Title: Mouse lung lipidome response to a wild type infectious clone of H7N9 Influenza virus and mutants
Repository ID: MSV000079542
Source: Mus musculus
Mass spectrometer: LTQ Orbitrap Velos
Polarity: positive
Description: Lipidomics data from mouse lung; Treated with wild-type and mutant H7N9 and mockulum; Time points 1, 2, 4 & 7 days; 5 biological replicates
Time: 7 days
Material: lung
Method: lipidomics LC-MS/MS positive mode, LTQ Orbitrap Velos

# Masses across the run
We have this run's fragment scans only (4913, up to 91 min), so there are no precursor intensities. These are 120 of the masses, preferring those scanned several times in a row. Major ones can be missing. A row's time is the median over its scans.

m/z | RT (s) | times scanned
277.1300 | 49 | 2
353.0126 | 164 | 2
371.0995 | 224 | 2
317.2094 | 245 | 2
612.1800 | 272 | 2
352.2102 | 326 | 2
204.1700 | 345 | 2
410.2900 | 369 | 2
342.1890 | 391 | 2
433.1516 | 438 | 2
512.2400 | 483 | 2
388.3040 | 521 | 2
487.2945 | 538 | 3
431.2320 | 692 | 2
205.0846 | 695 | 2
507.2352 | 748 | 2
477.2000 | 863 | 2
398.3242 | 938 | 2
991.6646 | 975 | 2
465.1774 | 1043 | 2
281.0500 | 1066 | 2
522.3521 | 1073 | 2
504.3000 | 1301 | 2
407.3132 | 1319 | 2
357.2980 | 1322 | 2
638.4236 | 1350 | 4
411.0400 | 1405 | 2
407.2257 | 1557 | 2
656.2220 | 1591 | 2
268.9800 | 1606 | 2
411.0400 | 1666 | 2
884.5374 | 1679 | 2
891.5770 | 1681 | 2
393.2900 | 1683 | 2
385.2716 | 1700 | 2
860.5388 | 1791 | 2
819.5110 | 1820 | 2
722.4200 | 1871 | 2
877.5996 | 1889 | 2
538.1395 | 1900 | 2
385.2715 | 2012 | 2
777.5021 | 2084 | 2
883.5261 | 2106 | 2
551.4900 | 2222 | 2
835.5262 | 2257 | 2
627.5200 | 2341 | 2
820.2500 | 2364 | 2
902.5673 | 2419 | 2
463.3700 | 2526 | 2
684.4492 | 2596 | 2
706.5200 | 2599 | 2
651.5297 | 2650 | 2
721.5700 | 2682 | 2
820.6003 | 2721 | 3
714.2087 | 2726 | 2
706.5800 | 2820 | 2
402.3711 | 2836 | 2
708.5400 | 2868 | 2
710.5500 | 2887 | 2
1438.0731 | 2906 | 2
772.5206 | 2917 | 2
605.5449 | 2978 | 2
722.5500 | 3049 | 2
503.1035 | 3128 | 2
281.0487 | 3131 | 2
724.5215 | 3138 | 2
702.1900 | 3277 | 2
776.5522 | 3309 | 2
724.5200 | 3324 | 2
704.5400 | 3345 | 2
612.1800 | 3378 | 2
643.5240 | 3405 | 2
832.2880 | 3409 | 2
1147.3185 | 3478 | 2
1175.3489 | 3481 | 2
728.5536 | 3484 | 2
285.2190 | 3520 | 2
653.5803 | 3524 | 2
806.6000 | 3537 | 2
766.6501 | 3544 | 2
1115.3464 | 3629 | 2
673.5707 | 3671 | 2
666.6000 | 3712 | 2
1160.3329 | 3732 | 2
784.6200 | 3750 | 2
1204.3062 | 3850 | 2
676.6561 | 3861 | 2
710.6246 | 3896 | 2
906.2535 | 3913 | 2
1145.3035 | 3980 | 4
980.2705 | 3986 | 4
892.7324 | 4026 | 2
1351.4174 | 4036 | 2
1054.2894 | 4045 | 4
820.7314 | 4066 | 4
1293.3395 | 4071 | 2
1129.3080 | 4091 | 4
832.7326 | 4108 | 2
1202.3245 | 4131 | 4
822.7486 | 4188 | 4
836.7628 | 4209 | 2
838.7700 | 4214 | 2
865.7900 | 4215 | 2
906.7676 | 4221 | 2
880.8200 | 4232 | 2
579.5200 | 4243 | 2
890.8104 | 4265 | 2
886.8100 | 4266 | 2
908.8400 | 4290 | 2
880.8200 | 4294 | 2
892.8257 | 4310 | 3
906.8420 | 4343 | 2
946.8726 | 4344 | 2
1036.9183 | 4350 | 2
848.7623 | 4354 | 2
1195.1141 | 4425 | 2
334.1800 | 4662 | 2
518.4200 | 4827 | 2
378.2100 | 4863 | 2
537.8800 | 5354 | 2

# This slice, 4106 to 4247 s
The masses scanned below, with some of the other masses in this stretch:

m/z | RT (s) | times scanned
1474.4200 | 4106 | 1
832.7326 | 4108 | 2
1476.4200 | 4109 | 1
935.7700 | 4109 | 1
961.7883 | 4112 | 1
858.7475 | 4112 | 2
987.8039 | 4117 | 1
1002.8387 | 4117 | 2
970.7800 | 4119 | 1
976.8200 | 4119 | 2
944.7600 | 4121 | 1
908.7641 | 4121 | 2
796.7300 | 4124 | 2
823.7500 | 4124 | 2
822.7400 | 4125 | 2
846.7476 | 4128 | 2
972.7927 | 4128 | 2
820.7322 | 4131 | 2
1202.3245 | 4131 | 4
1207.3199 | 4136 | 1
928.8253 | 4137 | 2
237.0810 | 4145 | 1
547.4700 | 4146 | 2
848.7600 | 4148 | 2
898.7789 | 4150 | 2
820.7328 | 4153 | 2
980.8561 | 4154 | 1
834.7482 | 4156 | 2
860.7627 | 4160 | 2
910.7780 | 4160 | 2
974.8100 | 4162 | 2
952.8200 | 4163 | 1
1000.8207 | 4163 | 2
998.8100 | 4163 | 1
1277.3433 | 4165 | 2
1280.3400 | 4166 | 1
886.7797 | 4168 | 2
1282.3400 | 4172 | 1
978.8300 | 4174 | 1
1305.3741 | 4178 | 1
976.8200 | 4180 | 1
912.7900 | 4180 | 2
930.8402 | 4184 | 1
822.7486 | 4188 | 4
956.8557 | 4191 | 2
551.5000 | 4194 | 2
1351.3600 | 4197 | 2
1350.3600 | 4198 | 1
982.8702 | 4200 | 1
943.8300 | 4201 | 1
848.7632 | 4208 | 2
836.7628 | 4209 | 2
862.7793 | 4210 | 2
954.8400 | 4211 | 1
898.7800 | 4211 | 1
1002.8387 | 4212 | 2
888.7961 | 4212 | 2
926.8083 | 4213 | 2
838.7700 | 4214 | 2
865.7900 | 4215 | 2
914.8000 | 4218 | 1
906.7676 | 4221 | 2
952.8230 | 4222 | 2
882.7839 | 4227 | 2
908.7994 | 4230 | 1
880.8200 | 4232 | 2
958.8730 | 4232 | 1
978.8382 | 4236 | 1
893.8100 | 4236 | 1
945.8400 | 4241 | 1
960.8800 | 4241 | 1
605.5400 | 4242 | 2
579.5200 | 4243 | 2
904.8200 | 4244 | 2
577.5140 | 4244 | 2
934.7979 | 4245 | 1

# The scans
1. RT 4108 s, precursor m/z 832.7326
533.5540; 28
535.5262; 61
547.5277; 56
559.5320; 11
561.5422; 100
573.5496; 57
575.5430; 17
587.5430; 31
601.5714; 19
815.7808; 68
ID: Ion formula probably C52H98NO6+.

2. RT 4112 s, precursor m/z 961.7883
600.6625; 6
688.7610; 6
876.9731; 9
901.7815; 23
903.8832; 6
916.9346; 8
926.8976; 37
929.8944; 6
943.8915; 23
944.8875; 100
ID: Ion formula probably C61H105N2O6+. Another ion of the same compound would help confirm this. Much of the strong signal is not assigned to this ion.

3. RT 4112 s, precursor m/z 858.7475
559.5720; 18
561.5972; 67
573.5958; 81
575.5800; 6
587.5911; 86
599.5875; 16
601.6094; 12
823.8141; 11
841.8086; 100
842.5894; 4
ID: Ion formula probably C54H100NO6+. Much of the strong signal is not assigned to this ion.

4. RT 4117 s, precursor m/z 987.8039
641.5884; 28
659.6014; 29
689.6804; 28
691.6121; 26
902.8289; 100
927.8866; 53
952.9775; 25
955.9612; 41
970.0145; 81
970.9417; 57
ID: Ion formula probably C63H107N2O6+. Another ion of the same compound would help confirm this.

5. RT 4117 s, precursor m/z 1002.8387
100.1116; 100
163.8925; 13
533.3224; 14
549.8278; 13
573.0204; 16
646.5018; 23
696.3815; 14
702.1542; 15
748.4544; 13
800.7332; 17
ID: Ion formula probably C65H112NO6+.

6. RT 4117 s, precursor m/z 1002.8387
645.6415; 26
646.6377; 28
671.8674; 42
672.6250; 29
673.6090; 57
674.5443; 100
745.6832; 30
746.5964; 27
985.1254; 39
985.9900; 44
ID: Ion formula probably C65H112NO6+. Likely class: Glycerolipids.
Assigned peaks:
646.6377: C47H82+•
672.6250: C44H82NO3+
673.6090: C44H81O4+
745.6832: C52H89O2+

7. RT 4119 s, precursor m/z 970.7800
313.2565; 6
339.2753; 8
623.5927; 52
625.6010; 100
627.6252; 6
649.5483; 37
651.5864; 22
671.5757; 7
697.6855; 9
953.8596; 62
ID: Ion formula probably C63H104NO6+.

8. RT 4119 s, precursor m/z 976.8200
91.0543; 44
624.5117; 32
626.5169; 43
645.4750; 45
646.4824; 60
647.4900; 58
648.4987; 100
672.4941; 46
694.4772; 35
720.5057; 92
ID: Ion formula probably C63H108NO6+. What was isolated is the M+2 isotope of that ion.

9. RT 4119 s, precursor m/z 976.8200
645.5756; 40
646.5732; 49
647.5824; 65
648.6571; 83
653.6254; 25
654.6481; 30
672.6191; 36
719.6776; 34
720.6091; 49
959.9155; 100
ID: Ion formula probably C63H108NO6+. What was isolated is the M+2 isotope of that ion.

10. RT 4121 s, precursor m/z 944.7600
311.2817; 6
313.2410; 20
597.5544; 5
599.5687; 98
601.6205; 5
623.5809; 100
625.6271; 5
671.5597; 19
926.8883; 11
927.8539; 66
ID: Ion formula probably C61H102NO6+. This scan alone may not settle the call.

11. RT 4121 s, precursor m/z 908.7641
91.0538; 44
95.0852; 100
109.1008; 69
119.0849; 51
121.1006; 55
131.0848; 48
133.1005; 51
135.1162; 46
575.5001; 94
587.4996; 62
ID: triacylglycerol; TG 55:7; C58H98O6; [M+NH4]+.
Assigned peaks:
91.0538: C7H7+
95.0852: C7H11+
109.1008: C8H13+
119.0849: C9H11+
121.1006: C9H13+
131.0848: C10H11+
133.1005: C10H13+
135.1162: C10H15+
575.5001: C37H67O4+
587.4996: C38H67O4+

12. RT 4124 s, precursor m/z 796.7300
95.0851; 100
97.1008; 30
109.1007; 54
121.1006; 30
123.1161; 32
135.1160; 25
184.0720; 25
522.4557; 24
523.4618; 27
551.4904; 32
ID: Level 4: C49H98NO6+.
Assigned peaks:
95.0851: C7H11+
97.1008: C7H13+
109.1007: C8H13+
121.1006: C9H13+
123.1161: C9H15+
135.1160: C10H15+

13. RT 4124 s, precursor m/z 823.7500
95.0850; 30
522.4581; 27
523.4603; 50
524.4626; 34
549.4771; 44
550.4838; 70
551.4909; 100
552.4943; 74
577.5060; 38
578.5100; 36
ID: Ion formula C51H100NO6+; adduct and structure open. Likely class: Glycerolipids. What was isolated is the M+1 isotope of that ion.

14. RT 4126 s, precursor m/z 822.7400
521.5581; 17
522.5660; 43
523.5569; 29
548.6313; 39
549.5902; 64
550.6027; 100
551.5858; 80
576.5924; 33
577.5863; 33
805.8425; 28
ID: Ion formula C51H98NO6+; adduct and structure open. What was isolated is the M+2 isotope of that ion.

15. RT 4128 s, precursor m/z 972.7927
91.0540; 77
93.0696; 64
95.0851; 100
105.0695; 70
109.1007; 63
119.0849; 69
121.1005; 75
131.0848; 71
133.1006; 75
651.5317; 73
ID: triacylglycerol; TG 60:10; C63H102O6; [M+NH4]+. Sum composition; the individual chains are not resolved.
Assigned peaks:
91.0540: C7H7+
93.0696: C7H9+
95.0851: C7H11+
105.0695: C8H9+
109.1007: C8H13+
119.0849: C9H11+
121.1005: C9H13+
131.0848: C10H11+
133.1006: C10H13+
651.5317: C43H71O4+

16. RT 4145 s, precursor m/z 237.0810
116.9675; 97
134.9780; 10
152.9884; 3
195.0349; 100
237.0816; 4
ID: Reads as inorganic or metal-containing ion.

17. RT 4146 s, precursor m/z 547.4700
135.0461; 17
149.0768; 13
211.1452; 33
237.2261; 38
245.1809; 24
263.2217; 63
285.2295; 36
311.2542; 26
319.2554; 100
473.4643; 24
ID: Ion formula C35H63O4+; adduct and structure open. This scan alone may not settle the call. Much of the strong signal is not assigned to this ion.

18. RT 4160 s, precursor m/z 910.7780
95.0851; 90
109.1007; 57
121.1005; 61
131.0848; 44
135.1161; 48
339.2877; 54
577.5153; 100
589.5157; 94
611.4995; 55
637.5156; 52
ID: Level 3: TG 55:6 | C58H100O6 | [M+NH4]+.
Assigned peaks:
95.0851: C7H11+
109.1007: C8H13+
121.1005: C9H13+
131.0848: C10H11+
135.1161: C10H15+
339.2877: C21H39O3+
577.5153: C37H69O4+
589.5157: C38H69O4+
611.4995: C40H67O4+
637.5156: C42H69O4+

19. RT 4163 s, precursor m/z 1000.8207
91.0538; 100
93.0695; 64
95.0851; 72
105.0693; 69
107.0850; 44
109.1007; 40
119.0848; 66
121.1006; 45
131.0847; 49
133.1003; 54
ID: Ion C65H110NO6+, likely [M+NH4]+ of C65H106O6; structure open. Likely class: Glycerolipids.
Assigned peaks:
91.0538: C7H7+
93.0695: C7H9+
95.0851: C7H11+
105.0693: C8H9+
107.0850: C8H11+
109.1007: C8H13+
119.0848: C9H11+
121.1006: C9H13+
131.0847: C10H11+
133.1003: C10H13+

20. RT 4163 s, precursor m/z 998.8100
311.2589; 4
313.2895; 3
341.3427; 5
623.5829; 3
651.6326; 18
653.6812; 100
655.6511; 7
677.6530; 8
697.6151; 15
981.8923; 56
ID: Ion formula probably C65H108NO6+.
Assigned peaks:
653.6812: C46H87N+•
677.6530: C48H85O+

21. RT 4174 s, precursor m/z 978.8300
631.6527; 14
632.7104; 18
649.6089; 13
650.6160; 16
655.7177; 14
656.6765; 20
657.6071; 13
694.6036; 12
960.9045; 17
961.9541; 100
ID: Ion formula probably C63H110NO6+. What was isolated is the M+2 isotope of that ion.

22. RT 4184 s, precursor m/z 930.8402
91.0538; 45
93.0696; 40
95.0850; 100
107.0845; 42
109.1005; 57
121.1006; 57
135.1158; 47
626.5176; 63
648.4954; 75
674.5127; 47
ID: Ion formula probably C59H112NO6+.
Assigned peaks:
91.0538: C7H7+
93.0696: C7H9+
95.0850: C7H11+
107.0845: C8H11+
109.1005: C8H13+
121.1006: C9H13+
135.1158: C10H15+

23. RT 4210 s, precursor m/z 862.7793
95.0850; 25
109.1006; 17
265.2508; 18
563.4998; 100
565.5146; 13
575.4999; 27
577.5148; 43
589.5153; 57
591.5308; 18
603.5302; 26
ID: Level 3: TG 51:2 | C54H100O6 | [M+NH4]+. Only the total of carbons and double bonds is known.
Assigned peaks:
95.0850: C7H11+
109.1006: C8H13+
265.2508: C18H33O+
563.4998: C36H67O4+
565.5146: C36H69O4+
575.4999: C37H67O4+
577.5148: C37H69O4+
589.5153: C38H69O4+
591.5308: C38H71O4+
603.5302: C39H71O4+

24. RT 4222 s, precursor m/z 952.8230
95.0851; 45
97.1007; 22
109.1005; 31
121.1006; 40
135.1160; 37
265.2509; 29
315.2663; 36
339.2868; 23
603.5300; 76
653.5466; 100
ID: Level 3: TG 58:6 | C61H106O6 | [M+NH4]+. Only the total of carbons and double bonds is known.
Assigned peaks:
95.0851: C7H11+
97.1007: C7H13+
109.1005: C8H13+
121.1006: C9H13+
135.1160: C10H15+
265.2509: C18H33O+
315.2663: C22H35O+
339.2868: C21H39O3+
603.5300: C39H71O4+
653.5466: C43H73O4+

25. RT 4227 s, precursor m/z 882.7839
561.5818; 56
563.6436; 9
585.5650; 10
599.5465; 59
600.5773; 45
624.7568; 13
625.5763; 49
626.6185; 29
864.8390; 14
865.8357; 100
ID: Ion formula probably C57H104NO5+. This scan alone may not settle the call.
Assigned peaks:
563.6436: C40H83+
626.6185: C43H80NO+

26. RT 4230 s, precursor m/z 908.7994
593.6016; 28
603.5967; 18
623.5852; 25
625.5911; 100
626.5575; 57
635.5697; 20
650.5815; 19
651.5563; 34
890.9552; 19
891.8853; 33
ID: Ion formula probably C59H106NO5+.
Assigned peaks:
593.6016: C43H77+
625.5911: C43H77O2+
626.5575: C42H74O3+•
635.5697: C44H75O2+
650.5815: C44H76NO2+
651.5563: C43H73NO3+•

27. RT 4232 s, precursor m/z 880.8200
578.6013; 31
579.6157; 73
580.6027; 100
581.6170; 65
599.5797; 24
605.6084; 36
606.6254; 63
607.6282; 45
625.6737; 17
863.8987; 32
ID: Ion formula probably C55H108NO6+. What was isolated is the M+2 isotope of that ion.

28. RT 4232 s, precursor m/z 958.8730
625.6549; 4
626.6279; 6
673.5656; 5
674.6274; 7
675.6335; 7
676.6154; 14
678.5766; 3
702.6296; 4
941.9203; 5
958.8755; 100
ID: Ion formula probably C61H116NO6+.

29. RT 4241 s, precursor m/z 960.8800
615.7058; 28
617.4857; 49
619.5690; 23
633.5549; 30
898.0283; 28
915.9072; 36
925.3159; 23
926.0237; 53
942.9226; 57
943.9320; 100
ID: Ion formula probably C61H116NO6+. What was isolated is the M+2 isotope of that ion.

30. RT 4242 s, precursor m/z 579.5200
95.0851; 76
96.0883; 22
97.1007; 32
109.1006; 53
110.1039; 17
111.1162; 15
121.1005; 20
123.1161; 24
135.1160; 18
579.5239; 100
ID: Fragments with one fitting formula: 135.1160 C10H15+, 123.1161 C9H15+, 121.1005 C9H13+, 111.1162 C8H15+, 109.1006 C8H13+, 97.1007 C7H13+, 95.0851 C7H11+.

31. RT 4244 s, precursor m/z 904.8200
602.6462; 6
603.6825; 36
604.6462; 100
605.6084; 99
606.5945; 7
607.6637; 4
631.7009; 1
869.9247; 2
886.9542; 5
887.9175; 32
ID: Ion formula probably C57H108NO6+. What was isolated is the M+2 isotope of that ion.

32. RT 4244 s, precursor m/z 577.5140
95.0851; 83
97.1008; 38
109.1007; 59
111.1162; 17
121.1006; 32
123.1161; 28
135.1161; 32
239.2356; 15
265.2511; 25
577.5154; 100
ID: Ion formula C37H69O4+; adduct and structure open. Likely class: Glycerolipids.
Assigned peaks:
95.0851: C7H11+
97.1008: C7H13+
109.1007: C8H13+
111.1162: C8H15+
121.1006: C9H13+
123.1161: C9H15+
135.1161: C10H15+
239.2356: C16H31O+
265.2511: C18H33O+
577.5154: precursor

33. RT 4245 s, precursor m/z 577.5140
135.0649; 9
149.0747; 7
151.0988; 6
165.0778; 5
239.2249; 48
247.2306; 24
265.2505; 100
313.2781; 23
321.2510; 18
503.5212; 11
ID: Ion formula probably C37H69O4+.

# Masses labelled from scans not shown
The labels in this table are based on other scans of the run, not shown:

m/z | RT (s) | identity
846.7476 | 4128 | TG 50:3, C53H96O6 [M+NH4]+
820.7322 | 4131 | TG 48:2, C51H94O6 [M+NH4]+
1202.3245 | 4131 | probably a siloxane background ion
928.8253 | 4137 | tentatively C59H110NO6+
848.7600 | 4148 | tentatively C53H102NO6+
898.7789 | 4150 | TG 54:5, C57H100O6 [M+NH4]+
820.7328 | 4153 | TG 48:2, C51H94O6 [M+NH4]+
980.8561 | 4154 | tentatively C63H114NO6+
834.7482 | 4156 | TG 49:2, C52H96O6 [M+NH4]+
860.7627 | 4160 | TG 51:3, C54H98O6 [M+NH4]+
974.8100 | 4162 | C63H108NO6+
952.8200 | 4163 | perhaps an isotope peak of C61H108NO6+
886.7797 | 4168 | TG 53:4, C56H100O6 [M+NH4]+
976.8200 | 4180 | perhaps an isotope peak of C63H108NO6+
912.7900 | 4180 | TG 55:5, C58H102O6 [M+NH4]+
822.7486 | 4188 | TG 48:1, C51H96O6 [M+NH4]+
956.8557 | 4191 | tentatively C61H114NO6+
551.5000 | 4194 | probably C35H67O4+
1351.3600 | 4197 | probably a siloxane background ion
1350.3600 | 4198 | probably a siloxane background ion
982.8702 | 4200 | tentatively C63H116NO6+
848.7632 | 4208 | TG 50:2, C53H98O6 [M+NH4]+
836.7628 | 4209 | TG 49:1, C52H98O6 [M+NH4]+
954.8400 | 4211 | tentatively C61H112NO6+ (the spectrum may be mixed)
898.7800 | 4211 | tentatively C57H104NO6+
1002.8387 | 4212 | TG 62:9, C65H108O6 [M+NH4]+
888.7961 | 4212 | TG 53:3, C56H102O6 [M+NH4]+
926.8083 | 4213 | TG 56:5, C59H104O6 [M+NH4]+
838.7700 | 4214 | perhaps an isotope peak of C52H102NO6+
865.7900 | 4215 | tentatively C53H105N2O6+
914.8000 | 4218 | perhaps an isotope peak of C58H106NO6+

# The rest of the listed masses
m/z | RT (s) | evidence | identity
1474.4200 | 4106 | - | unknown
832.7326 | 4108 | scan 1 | tentatively C52H98NO6+
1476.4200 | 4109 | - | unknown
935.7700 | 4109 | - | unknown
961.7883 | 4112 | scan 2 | tentatively C61H105N2O6+ (the spectrum may be mixed)
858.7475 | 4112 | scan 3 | tentatively C54H100NO6+ (the spectrum may be mixed)
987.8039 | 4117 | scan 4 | tentatively C63H107N2O6+
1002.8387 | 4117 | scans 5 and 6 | tentatively C65H112NO6+
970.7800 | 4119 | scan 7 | tentatively C63H104NO6+
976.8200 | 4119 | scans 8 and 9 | perhaps an isotope peak of C63H108NO6+
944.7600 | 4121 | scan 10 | tentatively C61H102NO6+
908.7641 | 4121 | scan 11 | TG 55:7, C58H98O6 [M+NH4]+
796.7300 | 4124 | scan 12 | C49H98NO6+
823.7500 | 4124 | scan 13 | perhaps an isotope peak of C51H100NO6+
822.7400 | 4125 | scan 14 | perhaps an isotope peak of C51H98NO6+
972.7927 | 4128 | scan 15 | TG 60:10, C63H102O6 [M+NH4]+
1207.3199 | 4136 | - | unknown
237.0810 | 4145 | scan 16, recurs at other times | probably an inorganic or metal-containing ion (perhaps background, or a peak's tail)
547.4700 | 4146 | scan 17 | probably C35H63O4+ (the spectrum may be mixed)
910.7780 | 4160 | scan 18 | TG 55:6, C58H100O6 [M+NH4]+
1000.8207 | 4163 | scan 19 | probably C65H106O6 [M+NH4]+
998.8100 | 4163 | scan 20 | tentatively C65H108NO6+
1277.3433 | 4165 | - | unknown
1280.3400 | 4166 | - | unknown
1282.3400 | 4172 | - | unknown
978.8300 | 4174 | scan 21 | perhaps an isotope peak of C63H110NO6+
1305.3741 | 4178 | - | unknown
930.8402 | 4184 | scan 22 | tentatively C59H112NO6+
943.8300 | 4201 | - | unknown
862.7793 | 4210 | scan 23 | TG 51:2, C54H100O6 [M+NH4]+
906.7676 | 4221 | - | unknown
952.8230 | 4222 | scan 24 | TG 58:6, C61H106O6 [M+NH4]+
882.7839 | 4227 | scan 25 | tentatively C57H104NO5+
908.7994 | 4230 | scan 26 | tentatively C59H106NO5+
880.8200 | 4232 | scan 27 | perhaps an isotope peak of C55H108NO6+
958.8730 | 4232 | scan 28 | tentatively C61H116NO6+
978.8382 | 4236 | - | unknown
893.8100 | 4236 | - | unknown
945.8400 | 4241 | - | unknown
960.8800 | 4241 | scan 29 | perhaps an isotope peak of C61H116NO6+
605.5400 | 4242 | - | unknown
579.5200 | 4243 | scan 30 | unknown
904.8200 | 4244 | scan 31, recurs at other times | perhaps an isotope peak of C57H108NO6+ (perhaps background, or a peak's tail)
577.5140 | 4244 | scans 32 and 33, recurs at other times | C37H69O4+ (perhaps background, or a peak's tail)
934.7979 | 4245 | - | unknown